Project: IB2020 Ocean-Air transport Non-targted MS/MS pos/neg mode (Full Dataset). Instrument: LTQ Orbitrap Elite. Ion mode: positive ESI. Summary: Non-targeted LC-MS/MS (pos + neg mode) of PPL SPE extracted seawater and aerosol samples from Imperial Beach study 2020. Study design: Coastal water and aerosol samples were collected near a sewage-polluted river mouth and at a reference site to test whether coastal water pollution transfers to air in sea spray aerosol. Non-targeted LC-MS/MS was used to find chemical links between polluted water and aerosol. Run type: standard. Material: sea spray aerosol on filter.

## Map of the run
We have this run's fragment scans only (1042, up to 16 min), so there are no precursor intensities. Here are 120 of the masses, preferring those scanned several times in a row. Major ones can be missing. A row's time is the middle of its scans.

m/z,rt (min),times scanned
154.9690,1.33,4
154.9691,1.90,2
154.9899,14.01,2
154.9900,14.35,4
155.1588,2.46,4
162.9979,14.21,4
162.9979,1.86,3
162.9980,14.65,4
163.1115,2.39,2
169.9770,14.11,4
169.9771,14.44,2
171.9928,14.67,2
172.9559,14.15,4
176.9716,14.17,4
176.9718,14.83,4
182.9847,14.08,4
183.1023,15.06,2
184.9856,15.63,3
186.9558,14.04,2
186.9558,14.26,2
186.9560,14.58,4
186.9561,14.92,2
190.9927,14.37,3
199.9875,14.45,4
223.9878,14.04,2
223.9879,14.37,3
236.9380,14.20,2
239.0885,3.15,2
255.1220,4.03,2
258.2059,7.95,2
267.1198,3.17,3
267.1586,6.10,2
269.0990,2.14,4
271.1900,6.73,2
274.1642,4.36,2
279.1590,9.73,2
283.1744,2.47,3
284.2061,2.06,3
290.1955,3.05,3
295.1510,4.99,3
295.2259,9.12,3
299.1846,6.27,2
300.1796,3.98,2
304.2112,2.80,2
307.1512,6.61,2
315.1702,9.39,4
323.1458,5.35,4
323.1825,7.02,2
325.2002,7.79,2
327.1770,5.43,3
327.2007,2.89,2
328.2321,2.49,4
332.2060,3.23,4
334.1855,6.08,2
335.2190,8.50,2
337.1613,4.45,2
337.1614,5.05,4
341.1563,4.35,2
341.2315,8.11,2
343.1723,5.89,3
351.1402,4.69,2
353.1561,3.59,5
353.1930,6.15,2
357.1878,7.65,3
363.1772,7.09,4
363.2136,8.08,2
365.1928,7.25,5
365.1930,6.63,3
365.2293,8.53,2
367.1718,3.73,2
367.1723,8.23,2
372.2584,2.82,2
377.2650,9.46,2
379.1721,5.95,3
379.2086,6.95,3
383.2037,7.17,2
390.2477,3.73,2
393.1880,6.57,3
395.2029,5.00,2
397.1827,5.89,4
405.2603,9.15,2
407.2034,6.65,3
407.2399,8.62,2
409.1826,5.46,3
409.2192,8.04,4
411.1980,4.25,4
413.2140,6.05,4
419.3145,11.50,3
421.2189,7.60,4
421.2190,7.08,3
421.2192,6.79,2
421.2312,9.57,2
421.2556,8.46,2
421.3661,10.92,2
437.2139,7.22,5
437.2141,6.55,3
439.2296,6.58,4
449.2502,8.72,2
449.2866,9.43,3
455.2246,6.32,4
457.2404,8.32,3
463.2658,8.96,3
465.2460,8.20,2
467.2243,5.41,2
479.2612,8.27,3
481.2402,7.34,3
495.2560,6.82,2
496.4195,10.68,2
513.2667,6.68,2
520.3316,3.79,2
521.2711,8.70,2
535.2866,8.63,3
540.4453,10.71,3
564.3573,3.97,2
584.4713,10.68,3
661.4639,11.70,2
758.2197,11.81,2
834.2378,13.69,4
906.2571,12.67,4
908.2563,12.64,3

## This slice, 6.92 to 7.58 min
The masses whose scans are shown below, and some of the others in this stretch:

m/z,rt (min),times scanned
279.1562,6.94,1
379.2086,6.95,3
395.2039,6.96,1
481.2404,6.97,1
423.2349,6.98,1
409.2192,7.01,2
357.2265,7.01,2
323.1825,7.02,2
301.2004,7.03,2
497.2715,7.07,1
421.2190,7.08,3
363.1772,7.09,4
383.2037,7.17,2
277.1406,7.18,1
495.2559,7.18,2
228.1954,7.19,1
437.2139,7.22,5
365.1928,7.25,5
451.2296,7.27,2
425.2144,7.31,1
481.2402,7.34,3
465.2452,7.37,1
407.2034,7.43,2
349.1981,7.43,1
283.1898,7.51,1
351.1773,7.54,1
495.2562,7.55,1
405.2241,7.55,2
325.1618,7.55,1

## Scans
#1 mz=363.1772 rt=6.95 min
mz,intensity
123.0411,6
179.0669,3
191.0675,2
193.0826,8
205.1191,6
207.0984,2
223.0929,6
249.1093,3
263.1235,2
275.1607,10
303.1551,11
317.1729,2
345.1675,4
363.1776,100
Tentative composition C18H28NaO6+.
Peaks:
123.0411 C5H8NaO2+
179.0669 C8H12NaO3+
191.0675 C9H12NaO3+
193.0826 C9H14NaO3+
205.1191 C11H18NaO2+
207.0984 C10H16NaO3+
223.0929 C10H16NaO4+
263.1235 C13H20NaO4+
275.1607 C15H24NaO3+ (C3H4O3 lost)
303.1551 C16H24NaO4+ (C2H4O2 lost)
317.1729 C17H26NaO4+ (CH2O2 lost)
345.1675 C18H26NaO5+ (H2O lost)
363.1776 precursor

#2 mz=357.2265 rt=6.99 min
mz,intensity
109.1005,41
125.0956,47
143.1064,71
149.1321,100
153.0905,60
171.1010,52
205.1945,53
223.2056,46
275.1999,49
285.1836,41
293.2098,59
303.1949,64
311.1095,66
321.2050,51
Tentative composition C19H33O6+.
Peaks:
109.1005 C8H13+
125.0956 C8H13O+
143.1064 C8H15O2+
149.1321 C11H17+
153.0905 C9H13O2+
171.1010 C9H15O3+
205.1945 C15H25+
223.2056 C15H27O+
275.1999 C18H27O2+
285.1836 C19H25O2+
293.2098 C18H29O3+ (CH2O2 + H2O lost)
303.1949 C19H27O3+ (3 H2O lost)
321.2050 C19H29O4+ (2 H2O lost)

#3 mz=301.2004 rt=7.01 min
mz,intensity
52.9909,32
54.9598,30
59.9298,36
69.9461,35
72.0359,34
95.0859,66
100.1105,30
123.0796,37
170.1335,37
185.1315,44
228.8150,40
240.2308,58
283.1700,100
Tentative composition C14H30NaO5+. This ion alone may not settle the call.

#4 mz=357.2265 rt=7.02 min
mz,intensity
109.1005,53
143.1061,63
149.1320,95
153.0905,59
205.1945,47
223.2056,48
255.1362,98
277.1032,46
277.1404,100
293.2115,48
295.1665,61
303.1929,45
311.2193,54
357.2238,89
Ion C19H33O6+, likely [M+H]+ of C19H32O6; structure open.
Peaks:
109.1005 C8H13+
143.1061 C8H15O2+
149.1320 C11H17+
153.0905 C9H13O2+
205.1945 C15H25+
223.2056 C15H27O+
255.1362 C17H19O2+
277.1404 C16H21O4+
293.2115 C18H29O3+ (CH2O2 + H2O lost)
303.1929 C19H27O3+ (3 H2O lost)
311.2193 C18H31O4+ (CH2O2 lost)
357.2238 precursor

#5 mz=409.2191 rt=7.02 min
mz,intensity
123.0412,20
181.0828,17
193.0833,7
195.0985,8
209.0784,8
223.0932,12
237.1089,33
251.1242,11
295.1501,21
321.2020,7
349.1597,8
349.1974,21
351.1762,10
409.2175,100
Ion C20H34NaO7+, likely [M+Na]+ of C20H34O7; structure open.
Peaks:
123.0412 C5H8NaO2+
181.0828 C8H14NaO3+
193.0833 C9H14NaO3+
195.0985 C9H16NaO3+
223.0932 C10H16NaO4+
237.1089 C11H18NaO4+
251.1242 C12H20NaO4+
295.1501 C14H24NaO5+
321.2020 C17H30NaO4+ (C3H4O3 lost)
349.1597 C17H26NaO6+ (C3H8O lost)
349.1974 C18H30NaO5+ (C2H4O2 lost)
409.2175 precursor

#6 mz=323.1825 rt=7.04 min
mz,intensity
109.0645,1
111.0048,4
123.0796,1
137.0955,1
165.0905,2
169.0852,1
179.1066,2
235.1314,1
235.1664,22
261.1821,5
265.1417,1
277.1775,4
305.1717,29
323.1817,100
Ion C16H28NaO5+, likely [M+Na]+ of C16H28O5; structure open.
Peaks:
111.0048 C3H4NaO3+
165.0905 C10H13O2+
169.0852 C9H13O3+
179.1066 C11H15O2+
235.1664 C13H24NaO2+ (C3H4O3 lost)
261.1821 C15H26NaO2+ (CH2O3 lost)
277.1775 C15H26NaO3+ (CH2O2 lost)
305.1717 C16H26NaO4+ (H2O lost)
323.1817 precursor

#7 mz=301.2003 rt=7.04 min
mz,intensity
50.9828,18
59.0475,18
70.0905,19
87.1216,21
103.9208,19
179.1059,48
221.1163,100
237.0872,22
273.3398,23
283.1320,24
Comes out with scan 6, and the two masses fit one molecule, C16H28O5, as [M+Na]+ there and [M+H]+ here. That would make the ion C16H29O5+.

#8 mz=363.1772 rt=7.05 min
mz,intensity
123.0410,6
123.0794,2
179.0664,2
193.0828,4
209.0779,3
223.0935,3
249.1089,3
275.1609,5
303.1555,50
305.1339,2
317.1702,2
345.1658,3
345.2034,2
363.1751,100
Tentative composition C18H28NaO6+.
Peaks:
123.0410 C5H8NaO2+
179.0664 C8H12NaO3+
193.0828 C9H14NaO3+
209.0779 C9H14NaO4+
223.0935 C10H16NaO4+
249.1089 C12H18NaO4+
275.1609 C15H24NaO3+ (C3H4O3 lost)
303.1555 C16H24NaO4+ (C2H4O2 lost)
317.1702 C17H26NaO4+ (CH2O2 lost)
345.1658 C18H26NaO5+ (H2O lost)
363.1751 precursor

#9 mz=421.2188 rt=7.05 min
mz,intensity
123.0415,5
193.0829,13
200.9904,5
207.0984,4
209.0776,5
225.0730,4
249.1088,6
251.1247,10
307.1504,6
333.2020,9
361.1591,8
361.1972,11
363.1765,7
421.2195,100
Ion C21H34NaO7+, likely [M+Na]+ of C21H34O7; structure open.
Peaks:
123.0415 C5H8NaO2+
193.0829 C9H14NaO3+
207.0984 C10H16NaO3+
209.0776 C9H14NaO4+
225.0730 C9H14NaO5+
249.1088 C12H18NaO4+
251.1247 C12H20NaO4+
333.2020 C18H30NaO4+ (C3H4O3 lost)
361.1591 C18H26NaO6+ (C3H8O lost)
361.1972 C19H30NaO5+ (C2H4O2 lost)
421.2195 precursor

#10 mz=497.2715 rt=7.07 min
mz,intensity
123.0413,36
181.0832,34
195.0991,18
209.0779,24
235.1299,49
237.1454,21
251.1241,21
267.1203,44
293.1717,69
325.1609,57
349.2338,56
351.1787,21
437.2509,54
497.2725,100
Ion C24H42NaO9+, likely [M+Na]+ of C24H42O9; structure open.
Peaks:
123.0413 C5H8NaO2+
181.0832 C8H14NaO3+
195.0991 C9H16NaO3+
209.0779 C9H14NaO4+
235.1299 C12H20NaO3+
237.1454 C12H22NaO3+
251.1241 C12H20NaO4+
351.1787 C17H28NaO6+
497.2725 precursor

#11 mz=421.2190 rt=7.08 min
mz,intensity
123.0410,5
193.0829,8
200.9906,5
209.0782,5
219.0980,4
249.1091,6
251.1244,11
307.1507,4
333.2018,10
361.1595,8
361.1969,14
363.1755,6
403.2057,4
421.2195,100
Ion C21H34NaO7+, likely [M+Na]+ of C21H34O7; structure open.
Peaks:
123.0410 C5H8NaO2+
193.0829 C9H14NaO3+
209.0782 C9H14NaO4+
219.0980 C11H16NaO3+
249.1091 C12H18NaO4+
251.1244 C12H20NaO4+
333.2018 C18H30NaO4+ (C3H4O3 lost)
361.1595 C18H26NaO6+ (C3H8O lost)
361.1969 C19H30NaO5+ (C2H4O2 lost)
363.1755 C18H28NaO6+ (C3H6O lost)
403.2057 C21H32NaO6+ (H2O lost)
421.2195 precursor

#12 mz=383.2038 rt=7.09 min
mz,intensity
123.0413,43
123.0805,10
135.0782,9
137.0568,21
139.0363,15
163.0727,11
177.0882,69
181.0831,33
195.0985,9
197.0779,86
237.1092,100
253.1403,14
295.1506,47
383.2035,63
Ion C18H32NaO7+, likely [M+Na]+ of C18H32O7; structure open.
Peaks:
123.0413 C5H8NaO2+
135.0782 C7H12NaO+
137.0568 C6H10NaO2+
139.0363 C5H8NaO3+
163.0727 C8H12NaO2+
177.0882 C9H14NaO2+
181.0831 C8H14NaO3+
195.0985 C9H16NaO3+
197.0779 C8H14NaO4+
237.1092 C11H18NaO4+
253.1403 C12H22NaO4+
383.2035 precursor

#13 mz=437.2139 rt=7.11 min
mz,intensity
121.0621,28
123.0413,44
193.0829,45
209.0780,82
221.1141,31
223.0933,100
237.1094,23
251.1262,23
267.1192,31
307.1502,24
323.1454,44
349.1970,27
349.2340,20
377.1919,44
Neutral losses: C2H4O2 to 377.1919. Formula candidates: C21H34NaO8+ 0.15. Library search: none.

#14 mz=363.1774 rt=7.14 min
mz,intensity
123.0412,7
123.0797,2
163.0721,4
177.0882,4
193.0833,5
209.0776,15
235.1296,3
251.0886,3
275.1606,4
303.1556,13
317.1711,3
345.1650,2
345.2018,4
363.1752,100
Ion C18H28NaO6+, likely [M+Na]+ of C18H28O6; structure open.
Peaks:
123.0412 C5H8NaO2+
163.0721 C8H12NaO2+
177.0882 C9H14NaO2+
193.0833 C9H14NaO3+
209.0776 C9H14NaO4+
235.1296 C12H20NaO3+
275.1606 C15H24NaO3+ (C3H4O3 lost)
303.1556 C16H24NaO4+ (C2H4O2 lost)
317.1711 C17H26NaO4+ (CH2O2 lost)
345.1650 C18H26NaO5+ (H2O lost)
363.1752 precursor

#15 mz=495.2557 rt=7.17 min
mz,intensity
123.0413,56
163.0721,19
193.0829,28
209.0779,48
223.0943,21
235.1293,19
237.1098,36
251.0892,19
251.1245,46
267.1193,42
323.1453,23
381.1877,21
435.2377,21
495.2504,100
Tentative composition C24H40NaO9+. This ion alone may not settle the call.
Peaks:
123.0413 C5H8NaO2+
163.0721 C8H12NaO2+
193.0829 C9H14NaO3+
209.0779 C9H14NaO4+
235.1293 C12H20NaO3+
251.1245 C12H20NaO4+
267.1193 C12H20NaO5+
435.2377 C24H35O7+
495.2504 precursor

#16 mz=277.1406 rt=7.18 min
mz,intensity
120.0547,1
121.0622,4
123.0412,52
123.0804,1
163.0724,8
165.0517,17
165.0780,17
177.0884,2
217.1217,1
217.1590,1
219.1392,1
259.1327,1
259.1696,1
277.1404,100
Ion C14H22NaO4+, likely [M+Na]+ of C14H22O4; structure open.
Peaks:
121.0622 C6H10NaO+
123.0412 C5H8NaO2+
163.0724 C8H12NaO2+
165.0517 C7H10NaO3+
277.1404 precursor

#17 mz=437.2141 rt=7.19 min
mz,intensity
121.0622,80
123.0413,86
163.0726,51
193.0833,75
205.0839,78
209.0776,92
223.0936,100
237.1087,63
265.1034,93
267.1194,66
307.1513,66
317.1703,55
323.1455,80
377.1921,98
Neutral losses: C2H4O2 to 377.1921. Formula candidates: C21H34NaO8+ 0.37. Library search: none.

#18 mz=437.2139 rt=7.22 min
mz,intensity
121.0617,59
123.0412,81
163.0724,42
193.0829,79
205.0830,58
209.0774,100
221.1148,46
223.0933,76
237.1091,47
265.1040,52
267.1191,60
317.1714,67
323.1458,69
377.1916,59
Ion C21H34NaO8+, likely [M+Na]+ of C21H34O8; structure open. A better scan would help confirm this.
Peaks:
121.0617 C6H10NaO+
123.0412 C5H8NaO2+
163.0724 C8H12NaO2+
193.0829 C9H14NaO3+
205.0830 C10H14NaO3+
209.0774 C9H14NaO4+
223.0933 C10H16NaO4+
237.1091 C11H18NaO4+
267.1191 C12H20NaO5+
377.1916 C19H30NaO6+ (C2H4O2 lost)

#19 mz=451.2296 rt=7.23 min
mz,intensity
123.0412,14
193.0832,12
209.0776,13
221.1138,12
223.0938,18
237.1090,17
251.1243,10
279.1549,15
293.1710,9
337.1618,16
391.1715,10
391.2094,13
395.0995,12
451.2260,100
Tentative composition C22H36NaO8+. This ion alone may not settle the call.
Peaks:
123.0412 C5H8NaO2+
193.0832 C9H14NaO3+
209.0776 C9H14NaO4+
221.1138 C11H18NaO3+
223.0938 C10H16NaO4+
237.1090 C11H18NaO4+
251.1243 C12H20NaO4+
279.1549 C14H24NaO4+
293.1710 C15H26NaO4+
391.1715 C19H28NaO7+ (C3H8O lost)
451.2260 precursor

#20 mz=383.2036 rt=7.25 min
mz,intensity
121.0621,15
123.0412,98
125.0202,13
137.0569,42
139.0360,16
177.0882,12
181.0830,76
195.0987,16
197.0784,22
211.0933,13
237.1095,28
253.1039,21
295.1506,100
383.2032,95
Tentative composition C18H32NaO7+. This ion alone may not settle the call.
Peaks:
121.0621 C6H10NaO+
123.0412 C5H8NaO2+
125.0202 C4H6NaO3+
137.0569 C6H10NaO2+
139.0360 C5H8NaO3+
177.0882 C9H14NaO2+
181.0830 C8H14NaO3+
195.0987 C9H16NaO3+
197.0784 C8H14NaO4+
211.0933 C9H16NaO4+
237.1095 C11H18NaO4+
253.1039 C11H18NaO5+
383.2032 precursor

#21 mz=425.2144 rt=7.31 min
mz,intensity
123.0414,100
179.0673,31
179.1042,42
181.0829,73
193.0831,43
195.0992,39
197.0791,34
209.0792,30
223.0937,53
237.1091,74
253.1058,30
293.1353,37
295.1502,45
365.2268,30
Formula candidates: C20H34NaO8+ 0.17. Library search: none.

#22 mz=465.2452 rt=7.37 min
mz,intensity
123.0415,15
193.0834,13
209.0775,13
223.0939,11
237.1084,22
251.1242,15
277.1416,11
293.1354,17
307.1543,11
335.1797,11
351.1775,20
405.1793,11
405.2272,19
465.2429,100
Formula candidates: C23H38NaO8+ 0.11. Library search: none.

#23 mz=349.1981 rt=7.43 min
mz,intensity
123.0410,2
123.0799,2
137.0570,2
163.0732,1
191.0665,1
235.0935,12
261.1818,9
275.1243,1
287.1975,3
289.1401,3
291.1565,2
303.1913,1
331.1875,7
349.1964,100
Ion C18H30NaO5+, likely [M+Na]+ of C18H30O5; structure open.
Peaks:
123.0410 C5H8NaO2+
137.0570 C6H10NaO2+
163.0732 C8H12NaO2+
191.0665 C9H12NaO3+
235.0935 C11H16NaO4+
275.1243 C14H20NaO4+ (C4H10O lost)
287.1975 C17H28NaO2+ (CH2O3 lost)
289.1401 C15H22NaO4+ (C3H8O lost)
303.1913 C17H28NaO3+ (CH2O2 lost)
331.1875 C18H28NaO4+ (H2O lost)
349.1964 precursor

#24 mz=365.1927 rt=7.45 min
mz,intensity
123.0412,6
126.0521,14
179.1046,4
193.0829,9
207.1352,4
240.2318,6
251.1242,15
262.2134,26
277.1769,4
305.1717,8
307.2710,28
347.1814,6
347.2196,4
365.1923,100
Tentative composition C18H30NaO6+. A better scan would help confirm this.

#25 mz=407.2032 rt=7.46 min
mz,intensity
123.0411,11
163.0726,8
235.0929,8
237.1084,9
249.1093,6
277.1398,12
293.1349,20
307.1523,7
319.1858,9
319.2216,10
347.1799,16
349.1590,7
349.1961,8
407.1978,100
Neutral losses: C2H4O2 to 347.1799. Formula candidates: C20H32NaO7+ 0.14. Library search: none.

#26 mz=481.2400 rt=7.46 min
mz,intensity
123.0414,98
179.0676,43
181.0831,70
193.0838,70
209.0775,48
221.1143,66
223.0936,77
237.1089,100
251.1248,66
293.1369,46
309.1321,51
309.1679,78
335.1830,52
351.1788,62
Ion C23H38NaO9+, likely [M+Na]+ of C23H38O9; structure open.
Peaks:
123.0414 C5H8NaO2+
179.0676 C8H12NaO3+
181.0831 C8H14NaO3+
209.0775 C9H14NaO4+
221.1143 C11H18NaO3+
223.0936 C10H16NaO4+
237.1089 C11H18NaO4+
309.1321 C16H21O6+

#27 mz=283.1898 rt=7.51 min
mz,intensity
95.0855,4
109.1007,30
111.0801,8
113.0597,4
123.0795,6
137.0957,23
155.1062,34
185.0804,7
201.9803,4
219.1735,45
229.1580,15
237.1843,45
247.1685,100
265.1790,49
The ion is C16H27O4+.
Peaks:
95.0855 C7H11+
109.1007 C8H13+
111.0801 C7H11O+
137.0957 C9H13O+
155.1062 C9H15O2+
185.0804 C9H13O4+ (C7H14 lost)
219.1735 C15H23O+ (CH2O2 + H2O lost)
229.1580 C16H21O+ (3 H2O lost)
237.1843 C15H25O2+ (CH2O2 lost)
247.1685 C16H23O2+ (2 H2O lost)
265.1790 C16H25O3+ (H2O lost)

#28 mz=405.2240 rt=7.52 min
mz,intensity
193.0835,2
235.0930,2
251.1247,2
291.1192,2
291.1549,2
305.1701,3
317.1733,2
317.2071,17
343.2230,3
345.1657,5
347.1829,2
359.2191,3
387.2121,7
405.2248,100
Ion C21H34NaO6+, likely [M+Na]+ of C21H34O6; structure open.
Peaks:
193.0835 C9H14NaO3+
235.0930 C11H16NaO4+
251.1247 C12H20NaO4+
291.1192 C14H20NaO5+
291.1549 C15H24NaO4+
305.1701 C16H26NaO4+
317.2071 C18H30NaO3+ (C3H4O3 lost)
343.2230 C20H32NaO3+ (CH2O3 lost)
345.1657 C18H26NaO5+ (C3H8O lost)
359.2191 C20H32NaO4+ (CH2O2 lost)
387.2121 C21H32NaO5+ (H2O lost)
405.2248 precursor

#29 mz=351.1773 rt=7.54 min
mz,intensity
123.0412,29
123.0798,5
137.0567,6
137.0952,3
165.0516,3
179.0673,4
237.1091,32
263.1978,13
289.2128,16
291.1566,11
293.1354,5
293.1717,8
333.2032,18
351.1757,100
Tentative composition C17H28NaO6+.
Peaks:
123.0412 C5H8NaO2+
137.0567 C6H10NaO2+
137.0952 C9H13O+
165.0516 C7H10NaO3+
179.0673 C8H12NaO3+
237.1091 C11H18NaO4+
291.1566 C15H24NaO4+ (C2H4O2 lost)
351.1757 precursor
Structure candidates for C17H28O6 [M+Na]+, most likely first:
0.11 CC(C)CC1OC(=O)C(CC(C)C)OC(=O)C(C(C)C)OC1=O (in silico)
0.08 6,7,14,15,22,23-hexaoxatrispiro[4.2.58.2.516.25]tricosane, C1CCC2(CC1)OOC1(CCCCC1)OOC1(CCCC1)OO2
0.81 other

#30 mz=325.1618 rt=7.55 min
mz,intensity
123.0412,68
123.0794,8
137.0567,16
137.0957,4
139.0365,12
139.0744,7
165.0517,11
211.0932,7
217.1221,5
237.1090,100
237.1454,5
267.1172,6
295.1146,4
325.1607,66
Ion C15H26NaO6+, likely [M+Na]+ of C15H26O6; structure open.
Peaks:
123.0412 C5H8NaO2+
137.0567 C6H10NaO2+
137.0957 C9H13O+
139.0365 C5H8NaO3+
139.0744 C8H11O2+
165.0517 C7H10NaO3+
211.0932 C9H16NaO4+
217.1221 C14H17O2+
237.1090 C11H18NaO4+ (C4H8O2 lost)
237.1454 C12H22NaO3+ (C3H4O3 lost)
267.1172 C12H20NaO5+ (C3H6O lost)
295.1146 C13H20NaO6+ (C2H6 lost)
325.1607 precursor

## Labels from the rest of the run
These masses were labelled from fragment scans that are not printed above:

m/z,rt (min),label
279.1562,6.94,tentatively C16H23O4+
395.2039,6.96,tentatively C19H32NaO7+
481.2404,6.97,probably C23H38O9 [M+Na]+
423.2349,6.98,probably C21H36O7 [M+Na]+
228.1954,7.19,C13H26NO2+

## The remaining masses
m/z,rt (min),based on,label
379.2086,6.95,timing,probably [M+Na]+ of the molecule that gives 357.2265 (C19H32O6)
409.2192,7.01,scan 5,probably C20H34O7 [M+Na]+
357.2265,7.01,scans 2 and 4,probably C19H32O6 [M+H]+
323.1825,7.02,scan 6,probably C16H28O5 [M+Na]+
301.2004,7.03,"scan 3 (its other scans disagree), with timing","tentatively C14H30NaO5+, though it may just be [M+H]+ of the molecule that gives 323.1825 (C16H28O5)"
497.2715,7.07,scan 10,probably C24H42O9 [M+Na]+
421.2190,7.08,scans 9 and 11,probably C21H34O7 [M+Na]+
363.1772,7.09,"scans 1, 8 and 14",probably C18H28O6 [M+Na]+
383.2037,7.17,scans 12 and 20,probably C18H32O7 [M+Na]+
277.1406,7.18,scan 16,probably C14H22O4 [M+Na]+
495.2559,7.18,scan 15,tentatively C24H40NaO9+
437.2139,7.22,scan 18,probably C21H34O8 [M+Na]+
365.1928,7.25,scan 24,tentatively C18H30NaO6+
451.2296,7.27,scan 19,tentatively C22H36NaO8+
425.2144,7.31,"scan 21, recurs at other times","no label (perhaps background, or a peak's tail)"
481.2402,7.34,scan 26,probably C23H38O9 [M+Na]+
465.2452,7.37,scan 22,no label
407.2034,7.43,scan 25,no label
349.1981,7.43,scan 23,probably C18H30O5 [M+Na]+
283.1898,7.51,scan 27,C16H27O4+
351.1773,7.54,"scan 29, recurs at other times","tentatively C17H28NaO6+ (perhaps background, or a peak's tail)"
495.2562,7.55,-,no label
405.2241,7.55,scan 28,probably C21H34O6 [M+Na]+
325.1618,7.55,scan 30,probably C15H26O6 [M+Na]+

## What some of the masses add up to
- At 7.01 min, 2 masses probably come from one molecule, C19H32O6: 357.2265 [M+H]+ and 379.2086 [M+Na]+.